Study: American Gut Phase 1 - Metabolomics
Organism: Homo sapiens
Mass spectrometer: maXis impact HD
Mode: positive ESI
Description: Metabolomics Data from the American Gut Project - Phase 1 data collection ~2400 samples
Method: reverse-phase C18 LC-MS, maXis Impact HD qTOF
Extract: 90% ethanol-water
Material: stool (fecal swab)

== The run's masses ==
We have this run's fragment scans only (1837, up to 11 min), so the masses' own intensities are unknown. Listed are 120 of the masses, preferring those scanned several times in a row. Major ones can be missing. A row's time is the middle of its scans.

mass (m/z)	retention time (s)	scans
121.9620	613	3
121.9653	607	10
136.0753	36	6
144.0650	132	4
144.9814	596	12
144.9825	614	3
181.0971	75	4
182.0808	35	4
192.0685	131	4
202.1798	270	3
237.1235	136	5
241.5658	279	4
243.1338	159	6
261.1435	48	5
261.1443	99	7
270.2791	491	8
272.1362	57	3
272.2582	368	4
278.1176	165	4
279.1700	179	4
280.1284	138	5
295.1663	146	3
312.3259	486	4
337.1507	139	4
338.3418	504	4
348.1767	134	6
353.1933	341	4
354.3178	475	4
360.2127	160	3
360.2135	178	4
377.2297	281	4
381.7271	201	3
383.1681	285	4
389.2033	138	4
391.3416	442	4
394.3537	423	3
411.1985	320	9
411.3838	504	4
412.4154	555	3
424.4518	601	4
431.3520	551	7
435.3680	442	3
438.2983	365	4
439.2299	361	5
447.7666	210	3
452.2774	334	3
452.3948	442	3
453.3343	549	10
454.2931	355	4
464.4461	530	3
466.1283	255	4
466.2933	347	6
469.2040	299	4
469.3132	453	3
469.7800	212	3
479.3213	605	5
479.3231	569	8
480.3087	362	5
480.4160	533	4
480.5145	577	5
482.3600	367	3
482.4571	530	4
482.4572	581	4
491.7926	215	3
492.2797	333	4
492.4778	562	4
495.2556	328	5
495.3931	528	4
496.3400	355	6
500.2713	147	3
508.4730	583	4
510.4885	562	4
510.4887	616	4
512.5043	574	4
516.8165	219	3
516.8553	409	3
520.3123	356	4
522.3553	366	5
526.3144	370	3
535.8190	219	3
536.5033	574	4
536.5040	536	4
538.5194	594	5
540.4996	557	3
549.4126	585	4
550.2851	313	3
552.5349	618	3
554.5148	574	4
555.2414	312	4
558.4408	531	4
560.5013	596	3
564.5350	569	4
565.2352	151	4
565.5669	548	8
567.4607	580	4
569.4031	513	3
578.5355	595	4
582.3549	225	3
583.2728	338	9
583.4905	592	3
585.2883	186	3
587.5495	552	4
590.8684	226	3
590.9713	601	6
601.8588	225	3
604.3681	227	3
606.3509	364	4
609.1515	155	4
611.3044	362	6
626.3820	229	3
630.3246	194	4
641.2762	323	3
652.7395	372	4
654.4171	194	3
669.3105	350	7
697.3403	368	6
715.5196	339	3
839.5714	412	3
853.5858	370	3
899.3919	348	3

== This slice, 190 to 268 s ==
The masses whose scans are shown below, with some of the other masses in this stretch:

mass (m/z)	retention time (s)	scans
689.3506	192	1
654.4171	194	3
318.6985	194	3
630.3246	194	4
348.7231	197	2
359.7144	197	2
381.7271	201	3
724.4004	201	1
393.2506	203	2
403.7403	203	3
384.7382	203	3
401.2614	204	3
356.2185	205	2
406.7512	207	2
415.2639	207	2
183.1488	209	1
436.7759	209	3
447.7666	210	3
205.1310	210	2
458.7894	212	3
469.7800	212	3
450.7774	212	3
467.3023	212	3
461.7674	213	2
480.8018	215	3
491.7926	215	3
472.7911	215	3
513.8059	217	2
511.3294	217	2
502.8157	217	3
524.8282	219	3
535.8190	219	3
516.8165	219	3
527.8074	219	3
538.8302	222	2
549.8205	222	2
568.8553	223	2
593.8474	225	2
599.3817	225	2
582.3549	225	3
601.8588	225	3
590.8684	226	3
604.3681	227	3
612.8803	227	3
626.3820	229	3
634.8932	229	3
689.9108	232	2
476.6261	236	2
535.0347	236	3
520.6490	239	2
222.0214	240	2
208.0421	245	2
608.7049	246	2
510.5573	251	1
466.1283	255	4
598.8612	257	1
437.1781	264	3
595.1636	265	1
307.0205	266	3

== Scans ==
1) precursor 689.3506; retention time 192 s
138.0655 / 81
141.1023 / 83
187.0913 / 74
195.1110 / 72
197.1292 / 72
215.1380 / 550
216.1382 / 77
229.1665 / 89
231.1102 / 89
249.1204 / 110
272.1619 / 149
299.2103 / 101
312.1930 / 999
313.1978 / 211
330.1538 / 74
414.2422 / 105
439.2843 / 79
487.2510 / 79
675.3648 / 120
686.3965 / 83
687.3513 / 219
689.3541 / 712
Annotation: Fragments with one fitting formula: 141.1023 C7H13N2O+, 138.0655 C6H8N3O+.

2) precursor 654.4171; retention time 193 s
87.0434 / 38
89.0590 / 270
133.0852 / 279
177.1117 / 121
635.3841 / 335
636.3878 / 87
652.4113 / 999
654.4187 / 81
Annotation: Tentatively HO-PEG14-OH, OCCOCCOCCOCCOCCOCCOCCOCCOCCOCCOCCOCCOCCOCCO (C28H58O15, [M+NH4]+). The selected precursor is its M+2 isotope peak.

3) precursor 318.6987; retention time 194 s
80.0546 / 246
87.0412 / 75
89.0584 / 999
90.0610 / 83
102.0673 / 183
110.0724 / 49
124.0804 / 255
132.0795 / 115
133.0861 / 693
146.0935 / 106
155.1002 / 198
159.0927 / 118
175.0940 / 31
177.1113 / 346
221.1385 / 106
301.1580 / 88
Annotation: Fragments with one fitting formula: 89.0584 C4H9O2+.

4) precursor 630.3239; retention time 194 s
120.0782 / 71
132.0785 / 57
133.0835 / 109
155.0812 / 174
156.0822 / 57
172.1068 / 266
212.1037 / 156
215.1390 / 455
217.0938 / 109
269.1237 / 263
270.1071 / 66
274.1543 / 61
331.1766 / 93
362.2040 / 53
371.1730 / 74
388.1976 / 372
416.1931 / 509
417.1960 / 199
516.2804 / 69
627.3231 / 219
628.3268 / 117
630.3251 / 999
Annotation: Best ion formula, uncertain: C30H44N7O8+.
Peaks:
155.0812 C7H11N2O2+
172.1068 C7H14N3O2+
215.1390 C10H19N2O3+
270.1071 C11H16N3O5+
274.1543 C15H20N3O2+
516.2804 C26H38N5O6+
630.3251 C30H44N7O8+ (precursor)

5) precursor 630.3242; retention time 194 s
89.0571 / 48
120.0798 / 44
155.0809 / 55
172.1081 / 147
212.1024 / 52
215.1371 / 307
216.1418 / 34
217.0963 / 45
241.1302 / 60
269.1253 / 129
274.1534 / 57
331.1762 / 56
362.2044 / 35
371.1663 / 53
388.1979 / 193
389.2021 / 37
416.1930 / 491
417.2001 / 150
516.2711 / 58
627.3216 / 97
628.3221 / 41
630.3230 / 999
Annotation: Best ion formula, uncertain: C30H44N7O8+.
Peaks:
120.0798 C8H10N+
155.0809 C7H11N2O2+
172.1081 C7H14N3O2+
212.1024 C9H14N3O3+
217.0963 C12H13N2O2+
274.1534 C15H20N3O2+
331.1762 C17H23N4O3+
371.1663 C14H23N6O6+
388.1979 C19H26N5O4+
417.2001 C22H29N2O6+
630.3230 C30H44N7O8+ (precursor)

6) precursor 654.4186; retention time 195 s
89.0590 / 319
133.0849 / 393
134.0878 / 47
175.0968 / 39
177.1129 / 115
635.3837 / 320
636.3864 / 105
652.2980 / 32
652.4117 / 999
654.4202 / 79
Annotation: Tentatively HO-PEG14-OH, OCCOCCOCCOCCOCCOCCOCCOCCOCCOCCOCCOCCOCCOCCO (C28H58O15, [M+NH4]+). The selected precursor is its M+2 isotope peak.

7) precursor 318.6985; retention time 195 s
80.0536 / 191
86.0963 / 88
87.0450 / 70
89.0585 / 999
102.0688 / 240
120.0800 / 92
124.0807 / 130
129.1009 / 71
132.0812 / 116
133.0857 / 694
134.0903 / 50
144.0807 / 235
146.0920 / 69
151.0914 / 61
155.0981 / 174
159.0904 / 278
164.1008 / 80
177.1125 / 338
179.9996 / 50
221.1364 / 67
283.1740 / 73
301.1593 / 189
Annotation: Fragments with one fitting formula: 89.0585 C4H9O2+, 86.0963 C5H12N+.

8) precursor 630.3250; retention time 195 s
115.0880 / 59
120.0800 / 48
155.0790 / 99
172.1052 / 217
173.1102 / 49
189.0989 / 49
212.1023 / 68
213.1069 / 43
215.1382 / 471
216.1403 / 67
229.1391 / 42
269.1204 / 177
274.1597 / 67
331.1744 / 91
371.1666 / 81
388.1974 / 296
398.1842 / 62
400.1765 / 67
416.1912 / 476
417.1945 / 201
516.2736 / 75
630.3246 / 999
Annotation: Best ion formula, uncertain: C30H44N7O8+.
Peaks:
120.0800 C8H10N+
155.0790 C5H9N5O+•
212.1023 C9H14N3O3+
213.1069 C6H17N2O6+
215.1382 C10H19N2O3+
229.1391 C8H17N6O2+
269.1204 C6H17N6O6+
400.1765 C22H26NO6+
416.1912 C20H26N5O5+
516.2736 C21H38N7O8+
630.3246 C30H44N7O8+ (precursor)

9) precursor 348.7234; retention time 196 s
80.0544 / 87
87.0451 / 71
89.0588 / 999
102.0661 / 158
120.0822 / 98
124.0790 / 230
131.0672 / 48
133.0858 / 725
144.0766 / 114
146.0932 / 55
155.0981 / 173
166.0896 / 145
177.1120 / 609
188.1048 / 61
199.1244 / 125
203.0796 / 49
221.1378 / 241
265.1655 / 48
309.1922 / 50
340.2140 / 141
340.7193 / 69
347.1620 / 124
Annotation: Fragments with one fitting formula: 133.0858 C6H13O3+, 89.0588 C4H9O2+.

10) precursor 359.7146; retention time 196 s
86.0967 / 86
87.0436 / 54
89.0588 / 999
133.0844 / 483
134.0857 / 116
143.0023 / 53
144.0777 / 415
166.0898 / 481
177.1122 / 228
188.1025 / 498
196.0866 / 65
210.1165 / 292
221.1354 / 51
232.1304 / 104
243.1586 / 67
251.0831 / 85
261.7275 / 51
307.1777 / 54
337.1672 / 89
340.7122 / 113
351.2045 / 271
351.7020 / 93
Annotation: Fragments with one fitting formula: 89.0588 C4H9O2+, 87.0436 C4H7O2+, 86.0967 C5H12N+.

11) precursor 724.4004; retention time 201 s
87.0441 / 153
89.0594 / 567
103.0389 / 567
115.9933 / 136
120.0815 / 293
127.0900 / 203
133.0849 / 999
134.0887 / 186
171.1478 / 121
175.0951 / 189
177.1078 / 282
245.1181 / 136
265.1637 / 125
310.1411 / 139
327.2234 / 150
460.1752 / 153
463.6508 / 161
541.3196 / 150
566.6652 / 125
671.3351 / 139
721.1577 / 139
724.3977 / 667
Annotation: Fragments with one fitting formula: 103.0389 C4H7O3+, 89.0594 C4H9O2+, 87.0441 C4H7O2+.

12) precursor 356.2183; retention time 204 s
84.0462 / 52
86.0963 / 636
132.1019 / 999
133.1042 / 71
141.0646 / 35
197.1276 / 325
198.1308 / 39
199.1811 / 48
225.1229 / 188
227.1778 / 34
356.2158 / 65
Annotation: Ion formula C17H30N3O5+; adduct and structure open.
Peaks:
86.0963 C5H12N+
132.1019 C6H14NO2+
197.1276 C10H17N2O2+
199.1811 C11H23N2O+
225.1229 C11H17N2O3+
356.2158 C17H30N3O5+ (precursor)

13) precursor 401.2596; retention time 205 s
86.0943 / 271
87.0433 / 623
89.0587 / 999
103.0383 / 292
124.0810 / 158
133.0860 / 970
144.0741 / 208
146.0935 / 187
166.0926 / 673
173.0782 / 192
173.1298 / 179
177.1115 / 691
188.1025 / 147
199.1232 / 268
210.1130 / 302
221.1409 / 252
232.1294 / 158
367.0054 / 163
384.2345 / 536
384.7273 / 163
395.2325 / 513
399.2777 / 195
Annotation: Fragments with one fitting formula: 133.0860 C6H13O3+, 103.0383 C4H7O3+, 89.0587 C4H9O2+, 87.0433 C4H7O2+.

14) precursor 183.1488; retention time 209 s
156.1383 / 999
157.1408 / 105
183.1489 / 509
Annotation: Ion C10H19N2O+, likely [M+H]+ of C10H18N2O; structure open.
Peaks:
156.1383 C9H18NO+ (loss of HCN)
183.1489 C10H19N2O+ (precursor)

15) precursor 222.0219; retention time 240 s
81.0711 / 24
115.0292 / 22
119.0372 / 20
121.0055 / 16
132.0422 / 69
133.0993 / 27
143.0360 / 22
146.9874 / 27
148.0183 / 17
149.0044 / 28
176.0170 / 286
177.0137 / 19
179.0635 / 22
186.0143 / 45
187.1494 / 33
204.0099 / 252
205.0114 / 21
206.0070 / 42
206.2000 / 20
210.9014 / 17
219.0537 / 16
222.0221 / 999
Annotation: Best ion formula, uncertain: C10H8NO3S+. This scan alone may not settle the call.

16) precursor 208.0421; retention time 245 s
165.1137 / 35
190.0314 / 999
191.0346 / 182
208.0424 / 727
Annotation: Best ion formula, uncertain: C10H10NO2S+. This scan alone may not settle the call.
Structure candidates for C10H9NO2S [M+H]+, most likely first:
Cc1cc(C(=O)O)c(-n2cccc2)s1 12%
Aeruginol, OCc1csc(-c2ccccc2O)n1 3%
3-(1,3-benzothiazol-2-yl)propanoic acid, O=C(O)CCc1nc2ccccc2s1 3%
something else 82%
Peaks:
190.0314 C10H8NOS+ (loss of H2O)
208.0424 C10H10NO2S+ (precursor)

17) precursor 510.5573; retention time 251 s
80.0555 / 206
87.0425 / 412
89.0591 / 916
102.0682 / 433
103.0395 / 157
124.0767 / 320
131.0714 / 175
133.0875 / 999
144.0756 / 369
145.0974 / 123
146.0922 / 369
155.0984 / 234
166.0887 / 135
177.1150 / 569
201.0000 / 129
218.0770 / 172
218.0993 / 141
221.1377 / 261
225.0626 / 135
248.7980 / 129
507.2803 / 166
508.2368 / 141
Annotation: Fragments with one fitting formula: 144.0756 C5H10N3O2+, 103.0395 C4H7O3+, 89.0591 C4H9O2+.

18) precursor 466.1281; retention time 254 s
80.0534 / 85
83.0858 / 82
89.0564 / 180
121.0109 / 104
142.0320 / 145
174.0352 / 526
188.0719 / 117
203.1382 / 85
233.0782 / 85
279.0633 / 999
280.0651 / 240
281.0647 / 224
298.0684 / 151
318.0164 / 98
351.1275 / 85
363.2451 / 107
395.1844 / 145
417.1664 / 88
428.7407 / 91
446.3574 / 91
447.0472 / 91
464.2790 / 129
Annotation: Fragments with one fitting formula: 83.0858 C6H11+. Ranked ion formulas (unconfirmed): C20H24N3O8S+ 0.24.

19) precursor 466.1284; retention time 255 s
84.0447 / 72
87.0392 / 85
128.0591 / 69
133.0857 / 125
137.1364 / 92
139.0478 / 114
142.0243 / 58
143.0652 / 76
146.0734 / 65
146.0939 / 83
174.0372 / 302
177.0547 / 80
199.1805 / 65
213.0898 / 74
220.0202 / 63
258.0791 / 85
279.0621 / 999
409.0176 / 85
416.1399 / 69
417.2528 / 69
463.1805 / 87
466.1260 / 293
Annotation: Fragments with one fitting formula: 133.0857 C6H13O3+, 84.0447 C4H6NO+. Ranked ion formulas (unconfirmed): C20H24N3O8S+ 0.12.

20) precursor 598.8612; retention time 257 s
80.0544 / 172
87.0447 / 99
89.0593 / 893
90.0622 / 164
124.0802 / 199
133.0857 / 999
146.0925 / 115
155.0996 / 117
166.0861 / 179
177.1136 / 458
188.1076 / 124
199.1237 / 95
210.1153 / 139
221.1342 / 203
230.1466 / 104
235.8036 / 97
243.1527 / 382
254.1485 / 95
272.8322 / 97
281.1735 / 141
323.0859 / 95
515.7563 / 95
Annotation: Fragments with one fitting formula: 133.0857 C6H13O3+, 89.0593 C4H9O2+, 87.0447 C4H7O2+.

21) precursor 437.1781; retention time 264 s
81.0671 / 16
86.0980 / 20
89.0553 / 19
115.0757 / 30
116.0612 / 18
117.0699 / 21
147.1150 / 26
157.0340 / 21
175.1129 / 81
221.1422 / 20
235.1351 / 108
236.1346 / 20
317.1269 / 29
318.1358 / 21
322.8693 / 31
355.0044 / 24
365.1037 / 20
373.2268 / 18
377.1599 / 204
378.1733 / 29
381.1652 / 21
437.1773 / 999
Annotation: Best ion formula, uncertain: C20H30NaO9+.

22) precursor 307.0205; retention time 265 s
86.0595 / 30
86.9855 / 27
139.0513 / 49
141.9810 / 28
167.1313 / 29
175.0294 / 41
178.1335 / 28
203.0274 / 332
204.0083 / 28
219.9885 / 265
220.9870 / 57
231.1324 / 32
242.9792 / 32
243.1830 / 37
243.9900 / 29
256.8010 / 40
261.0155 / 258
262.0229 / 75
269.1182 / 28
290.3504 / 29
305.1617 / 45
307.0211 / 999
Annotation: Ion C13H11N2O3S2+, likely [M+H]+ of C13H10N2O3S2; structure open.
Structure candidates for C13H10N2O3S2 [M+H]+, most likely first:
O=C(O)C1CSC(c2csc(-c3ccccc3O)n2)=N1 22%
O=C(O)C1CSC(C=Cc2nc3ccc(O)cc3s2)=N1 3%
C=COc1ccc2nc(C3=NC(C(=O)O)CS3)sc2c1 3%
something else 72%
Peaks:
203.0274 C10H7N2OS+
219.9885 C10H6NOS2+ (loss of C3H5NO2)
261.0155 C12H9N2OS2+ (loss of CH2O2)
262.0229 C12H10N2OS2+•
307.0211 C13H11N2O3S2+ (precursor)

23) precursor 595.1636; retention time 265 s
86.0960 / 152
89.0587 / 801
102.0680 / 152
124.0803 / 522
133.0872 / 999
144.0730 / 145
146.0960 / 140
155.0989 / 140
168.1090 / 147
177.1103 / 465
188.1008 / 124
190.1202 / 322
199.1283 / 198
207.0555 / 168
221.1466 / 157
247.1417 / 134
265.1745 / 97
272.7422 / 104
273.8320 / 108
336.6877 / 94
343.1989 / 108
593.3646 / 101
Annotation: Fragments with one fitting formula: 146.0960 C10H12N+, 89.0587 C4H9O2+, 86.0960 C5H12N+.

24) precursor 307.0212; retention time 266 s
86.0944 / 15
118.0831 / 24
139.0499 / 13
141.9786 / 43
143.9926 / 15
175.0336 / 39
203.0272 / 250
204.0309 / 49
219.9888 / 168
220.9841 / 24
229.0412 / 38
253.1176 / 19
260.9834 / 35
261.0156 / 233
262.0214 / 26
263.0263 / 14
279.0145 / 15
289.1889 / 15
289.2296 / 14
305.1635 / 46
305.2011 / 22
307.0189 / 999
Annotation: Tentatively O=C(O)C1CSC(c2csc(-c3ccccc3O)n2)=N1 (C13H10N2O3S2, [M+H]+).
Structure candidates for C13H10N2O3S2 [M+H]+, most likely first:
O=C(O)C1CSC(c2csc(-c3ccccc3O)n2)=N1 67%
something else 33%
Peaks:
139.0499 C6H7N2O2+
143.9926 C5H6NS2+
203.0272 C10H7N2OS+
219.9888 C10H6NOS2+ (loss of C3H5NO2)
220.9841 C9H5N2OS2+ (loss of C4H6O2)
229.0412 C12H9N2OS+ (loss of CH2O2S)
261.0156 C12H9N2OS2+ (loss of CH2O2)
307.0189 C13H11N2O3S2+ (precursor)

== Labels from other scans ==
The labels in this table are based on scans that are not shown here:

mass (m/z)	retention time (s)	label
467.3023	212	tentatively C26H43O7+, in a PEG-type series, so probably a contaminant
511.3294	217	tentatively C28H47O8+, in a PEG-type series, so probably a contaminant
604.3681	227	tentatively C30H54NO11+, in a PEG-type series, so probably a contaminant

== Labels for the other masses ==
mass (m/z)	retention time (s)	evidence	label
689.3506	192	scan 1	unassigned
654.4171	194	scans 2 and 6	perhaps an isotope peak of C28H62NO15+
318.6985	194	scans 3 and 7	unassigned
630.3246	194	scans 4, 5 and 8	tentatively C30H44N7O8+
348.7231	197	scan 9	unassigned
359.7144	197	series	likely an ethoxylated polymer, one of a series with steps of C2H4O
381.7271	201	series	likely an ethoxylated polymer, one of a series with steps of C2H4O
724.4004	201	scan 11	unassigned
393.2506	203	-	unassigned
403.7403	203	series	likely an ethoxylated polymer, one of a series with steps of C2H4O
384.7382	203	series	likely an ethoxylated polymer, one of a series with steps of C2H4O
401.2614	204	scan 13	unassigned
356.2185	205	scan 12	C17H30N3O5+
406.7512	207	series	likely an ethoxylated polymer, one of a series with steps of C2H4O
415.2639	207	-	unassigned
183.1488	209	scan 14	probably C10H18N2O [M+H]+
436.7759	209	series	likely an ethoxylated polymer, one of a series with steps of C2H4O
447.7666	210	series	likely an ethoxylated polymer, one of a series with steps of C2H4O
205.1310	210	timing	probably [M+Na]+ of the molecule that gives 183.1488 (C10H18N2O)
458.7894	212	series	likely an ethoxylated polymer, one of a series with steps of C2H4O
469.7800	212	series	likely an ethoxylated polymer, one of a series with steps of C2H4O
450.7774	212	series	likely an ethoxylated polymer, one of a series with steps of C2H4O
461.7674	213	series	likely an ethoxylated polymer, one of a series with steps of C2H4O
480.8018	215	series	likely an ethoxylated polymer, one of a series with steps of C2H4O
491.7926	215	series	likely an ethoxylated polymer, one of a series with steps of C2H4O
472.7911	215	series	likely an ethoxylated polymer, one of a series with steps of C2H4O
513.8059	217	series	likely an ethoxylated polymer, one of a series with steps of C2H4O
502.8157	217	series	likely an ethoxylated polymer, one of a series with steps of C2H4O
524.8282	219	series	likely an ethoxylated polymer, one of a series with steps of C2H4O
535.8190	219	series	likely an ethoxylated polymer, one of a series with steps of C2H4O
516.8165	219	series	likely an ethoxylated polymer, one of a series with steps of C2H4O
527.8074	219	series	likely an ethoxylated polymer, one of a series with steps of C2H4O
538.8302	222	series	likely an ethoxylated polymer, one of a series with steps of C2H4O
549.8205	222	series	likely an ethoxylated polymer, one of a series with steps of C2H4O
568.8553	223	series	likely an ethoxylated polymer, one of a series with steps of C2H4O
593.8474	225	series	likely an ethoxylated polymer, one of a series with steps of C2H4O
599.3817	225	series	likely an ethoxylated polymer, one of a series with steps of C2H4O
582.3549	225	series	likely an ethoxylated polymer, one of a series with steps of C2H4O
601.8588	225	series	likely an ethoxylated polymer, one of a series with steps of C2H4O
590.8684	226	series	likely an ethoxylated polymer, one of a series with steps of C2H4O
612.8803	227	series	likely an ethoxylated polymer, one of a series with steps of C2H4O
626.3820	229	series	likely an ethoxylated polymer, one of a series with steps of C2H4O
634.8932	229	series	likely an ethoxylated polymer, one of a series with steps of C2H4O
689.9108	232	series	likely an ethoxylated polymer, one of a series with steps of C2H4O
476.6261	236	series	likely an ethoxylated polymer, one of a series with steps of C2H4O
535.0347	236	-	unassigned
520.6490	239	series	likely an ethoxylated polymer, one of a series with steps of C2H4O
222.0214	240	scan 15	tentatively C10H8NO3S+
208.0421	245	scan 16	tentatively C10H10NO2S+
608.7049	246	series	likely an ethoxylated polymer, one of a series with steps of C2H4O
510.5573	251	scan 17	unassigned
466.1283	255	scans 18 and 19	unassigned
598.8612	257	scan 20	unassigned
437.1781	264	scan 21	tentatively C20H30NaO9+
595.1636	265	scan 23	unassigned
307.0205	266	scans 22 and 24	tentatively O=C(O)C1CSC(c2csc(-c3ccccc3O)n2)=N1, C13H10N2O3S2 [M+H]+

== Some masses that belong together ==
- At 209 s, 2 masses probably come from one molecule, C10H18N2O: 183.1488 [M+H]+ and 205.1310 [M+Na]+.